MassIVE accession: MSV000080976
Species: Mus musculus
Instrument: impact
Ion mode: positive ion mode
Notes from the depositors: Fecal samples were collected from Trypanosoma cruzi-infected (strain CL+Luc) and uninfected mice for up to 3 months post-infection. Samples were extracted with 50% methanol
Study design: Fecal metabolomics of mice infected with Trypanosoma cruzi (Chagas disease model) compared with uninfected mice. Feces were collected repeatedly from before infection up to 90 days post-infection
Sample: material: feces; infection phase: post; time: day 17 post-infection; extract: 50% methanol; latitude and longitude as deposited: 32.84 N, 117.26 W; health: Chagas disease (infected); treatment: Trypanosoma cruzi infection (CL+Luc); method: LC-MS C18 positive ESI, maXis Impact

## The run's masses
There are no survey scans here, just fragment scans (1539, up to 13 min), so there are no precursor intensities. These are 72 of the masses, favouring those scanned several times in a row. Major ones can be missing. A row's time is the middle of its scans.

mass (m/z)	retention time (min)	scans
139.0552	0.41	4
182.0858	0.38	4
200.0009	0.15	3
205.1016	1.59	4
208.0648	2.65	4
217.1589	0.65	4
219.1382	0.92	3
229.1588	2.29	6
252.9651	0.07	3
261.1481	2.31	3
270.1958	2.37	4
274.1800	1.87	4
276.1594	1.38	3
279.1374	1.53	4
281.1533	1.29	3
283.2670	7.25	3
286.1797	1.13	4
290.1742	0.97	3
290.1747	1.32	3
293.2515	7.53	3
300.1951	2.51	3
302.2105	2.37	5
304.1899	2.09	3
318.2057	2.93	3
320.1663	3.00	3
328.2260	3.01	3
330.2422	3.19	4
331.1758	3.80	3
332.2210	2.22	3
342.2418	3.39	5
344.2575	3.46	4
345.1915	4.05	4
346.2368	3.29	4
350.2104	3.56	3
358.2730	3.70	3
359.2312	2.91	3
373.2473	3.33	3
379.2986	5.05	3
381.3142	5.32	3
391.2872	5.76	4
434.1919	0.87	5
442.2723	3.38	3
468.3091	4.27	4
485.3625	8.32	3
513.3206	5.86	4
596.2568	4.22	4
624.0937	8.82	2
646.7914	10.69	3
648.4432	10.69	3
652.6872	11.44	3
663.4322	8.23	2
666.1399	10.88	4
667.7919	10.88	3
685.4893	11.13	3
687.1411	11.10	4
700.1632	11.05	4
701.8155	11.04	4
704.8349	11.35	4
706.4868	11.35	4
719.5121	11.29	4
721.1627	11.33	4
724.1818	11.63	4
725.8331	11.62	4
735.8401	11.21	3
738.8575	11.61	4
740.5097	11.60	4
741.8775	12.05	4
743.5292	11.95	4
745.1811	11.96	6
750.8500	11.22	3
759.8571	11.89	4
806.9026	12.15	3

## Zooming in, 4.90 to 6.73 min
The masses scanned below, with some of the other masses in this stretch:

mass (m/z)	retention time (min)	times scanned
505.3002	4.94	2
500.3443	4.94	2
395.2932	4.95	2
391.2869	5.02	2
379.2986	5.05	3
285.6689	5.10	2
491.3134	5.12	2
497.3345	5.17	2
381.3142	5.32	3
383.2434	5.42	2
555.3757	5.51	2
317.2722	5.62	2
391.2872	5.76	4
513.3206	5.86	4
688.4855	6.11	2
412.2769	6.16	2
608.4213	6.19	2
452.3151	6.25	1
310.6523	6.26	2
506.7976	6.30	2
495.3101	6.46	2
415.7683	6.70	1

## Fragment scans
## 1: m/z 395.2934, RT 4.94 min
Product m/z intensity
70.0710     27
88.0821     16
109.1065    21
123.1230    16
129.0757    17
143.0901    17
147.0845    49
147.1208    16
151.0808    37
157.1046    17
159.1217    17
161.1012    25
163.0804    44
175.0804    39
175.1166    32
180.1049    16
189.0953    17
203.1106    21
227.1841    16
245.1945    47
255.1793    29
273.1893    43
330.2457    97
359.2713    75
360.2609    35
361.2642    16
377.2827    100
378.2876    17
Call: Best ion formula, uncertain: C22H39N2O4+. A better scan would help confirm this. Some main peaks are unassigned, so the spectrum may be mixed.

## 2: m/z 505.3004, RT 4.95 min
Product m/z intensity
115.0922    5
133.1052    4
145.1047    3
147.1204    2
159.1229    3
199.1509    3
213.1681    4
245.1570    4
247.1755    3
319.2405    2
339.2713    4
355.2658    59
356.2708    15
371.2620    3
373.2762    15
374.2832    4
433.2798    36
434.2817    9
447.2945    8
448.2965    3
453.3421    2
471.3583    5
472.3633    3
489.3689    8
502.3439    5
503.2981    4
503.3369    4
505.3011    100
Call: Tentative formulas, best first: C29H45O5S+ 0.08. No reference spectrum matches.

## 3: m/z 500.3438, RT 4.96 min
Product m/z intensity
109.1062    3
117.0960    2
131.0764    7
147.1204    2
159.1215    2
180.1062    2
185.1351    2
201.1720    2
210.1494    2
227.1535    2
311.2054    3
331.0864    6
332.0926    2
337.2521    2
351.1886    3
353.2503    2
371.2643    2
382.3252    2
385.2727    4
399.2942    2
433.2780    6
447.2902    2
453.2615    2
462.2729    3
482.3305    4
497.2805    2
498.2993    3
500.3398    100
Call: Losses from the precursor: H2O to 482.3305. No formula scored well. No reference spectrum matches.

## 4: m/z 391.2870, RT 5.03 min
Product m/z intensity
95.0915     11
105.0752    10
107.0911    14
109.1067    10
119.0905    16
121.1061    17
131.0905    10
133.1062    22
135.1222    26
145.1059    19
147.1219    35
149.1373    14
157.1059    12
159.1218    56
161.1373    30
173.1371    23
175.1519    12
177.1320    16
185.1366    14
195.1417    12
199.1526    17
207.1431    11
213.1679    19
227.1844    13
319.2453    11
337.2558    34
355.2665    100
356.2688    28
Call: Best ion formula, uncertain: C24H39O4+. A better scan would help confirm this. Some main peaks are unassigned, so the spectrum may be mixed.

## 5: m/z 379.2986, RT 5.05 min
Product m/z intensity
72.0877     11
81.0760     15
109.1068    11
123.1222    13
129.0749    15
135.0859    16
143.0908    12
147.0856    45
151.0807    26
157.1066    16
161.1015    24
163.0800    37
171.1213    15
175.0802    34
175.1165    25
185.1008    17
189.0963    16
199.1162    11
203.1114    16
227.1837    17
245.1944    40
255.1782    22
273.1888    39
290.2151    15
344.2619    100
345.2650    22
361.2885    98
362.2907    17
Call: Best ion formula, uncertain: C22H39N2O3+. A better scan would help confirm this. Some main peaks are unassigned, so the spectrum may be mixed.

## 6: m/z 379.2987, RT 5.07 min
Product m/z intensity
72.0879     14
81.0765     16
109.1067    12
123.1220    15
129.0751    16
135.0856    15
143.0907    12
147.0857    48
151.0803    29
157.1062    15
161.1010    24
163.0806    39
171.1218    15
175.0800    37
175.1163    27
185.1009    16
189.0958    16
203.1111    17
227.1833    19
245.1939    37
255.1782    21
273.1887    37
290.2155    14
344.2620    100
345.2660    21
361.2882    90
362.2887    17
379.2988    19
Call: Best ion formula, uncertain: C22H39N2O3+. Some main peaks are unassigned, so the spectrum may be mixed.

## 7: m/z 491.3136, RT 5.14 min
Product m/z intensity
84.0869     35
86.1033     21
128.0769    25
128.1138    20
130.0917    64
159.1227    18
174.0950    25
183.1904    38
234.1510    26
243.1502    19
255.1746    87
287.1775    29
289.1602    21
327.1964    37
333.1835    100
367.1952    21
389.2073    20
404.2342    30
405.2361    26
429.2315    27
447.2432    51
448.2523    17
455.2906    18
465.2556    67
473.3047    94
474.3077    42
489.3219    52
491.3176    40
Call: Composition C27H43N2O6+; not identified further. A better scan would help confirm this.

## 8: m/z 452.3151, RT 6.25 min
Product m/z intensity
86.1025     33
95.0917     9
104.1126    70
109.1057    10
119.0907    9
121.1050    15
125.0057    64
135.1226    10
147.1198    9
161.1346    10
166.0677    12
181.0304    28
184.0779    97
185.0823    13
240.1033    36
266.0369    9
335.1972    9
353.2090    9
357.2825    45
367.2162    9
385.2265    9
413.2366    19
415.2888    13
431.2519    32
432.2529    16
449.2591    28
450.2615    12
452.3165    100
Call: Composition C22H47NO6P+; not identified further. Some main peaks are unassigned, so the spectrum may be mixed.

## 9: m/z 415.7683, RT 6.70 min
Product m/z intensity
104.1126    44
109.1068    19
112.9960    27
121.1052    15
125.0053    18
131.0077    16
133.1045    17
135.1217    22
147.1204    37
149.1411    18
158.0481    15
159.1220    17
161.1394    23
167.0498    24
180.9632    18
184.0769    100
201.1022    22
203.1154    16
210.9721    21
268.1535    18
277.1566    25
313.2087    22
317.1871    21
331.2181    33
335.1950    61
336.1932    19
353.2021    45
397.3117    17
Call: Low-mass fragments fit 161.1394 C6H17N4O+, 149.1411 C5H17N4O+. No formula scored well. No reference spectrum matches.

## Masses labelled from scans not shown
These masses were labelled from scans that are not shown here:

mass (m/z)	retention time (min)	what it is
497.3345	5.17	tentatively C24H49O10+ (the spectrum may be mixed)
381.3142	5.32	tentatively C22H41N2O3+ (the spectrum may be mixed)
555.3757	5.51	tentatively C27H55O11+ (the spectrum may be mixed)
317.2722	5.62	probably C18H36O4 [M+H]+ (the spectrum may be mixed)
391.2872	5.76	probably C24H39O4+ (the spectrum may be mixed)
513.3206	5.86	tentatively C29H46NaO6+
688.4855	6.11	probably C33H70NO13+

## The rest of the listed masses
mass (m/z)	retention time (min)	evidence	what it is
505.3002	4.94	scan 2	unlabelled
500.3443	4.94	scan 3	unlabelled
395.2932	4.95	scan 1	tentatively C22H39N2O4+ (the spectrum may be mixed)
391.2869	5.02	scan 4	tentatively C24H39O4+ (the spectrum may be mixed)
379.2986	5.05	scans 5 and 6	tentatively C22H39N2O3+ (the spectrum may be mixed)
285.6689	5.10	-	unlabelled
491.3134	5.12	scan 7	probably C27H43N2O6+
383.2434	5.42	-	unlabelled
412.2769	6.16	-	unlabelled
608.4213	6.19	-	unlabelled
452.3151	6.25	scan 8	probably C22H47NO6P+ (the spectrum may be mixed)
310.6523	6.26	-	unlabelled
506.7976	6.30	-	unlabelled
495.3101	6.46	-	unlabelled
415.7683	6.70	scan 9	unlabelled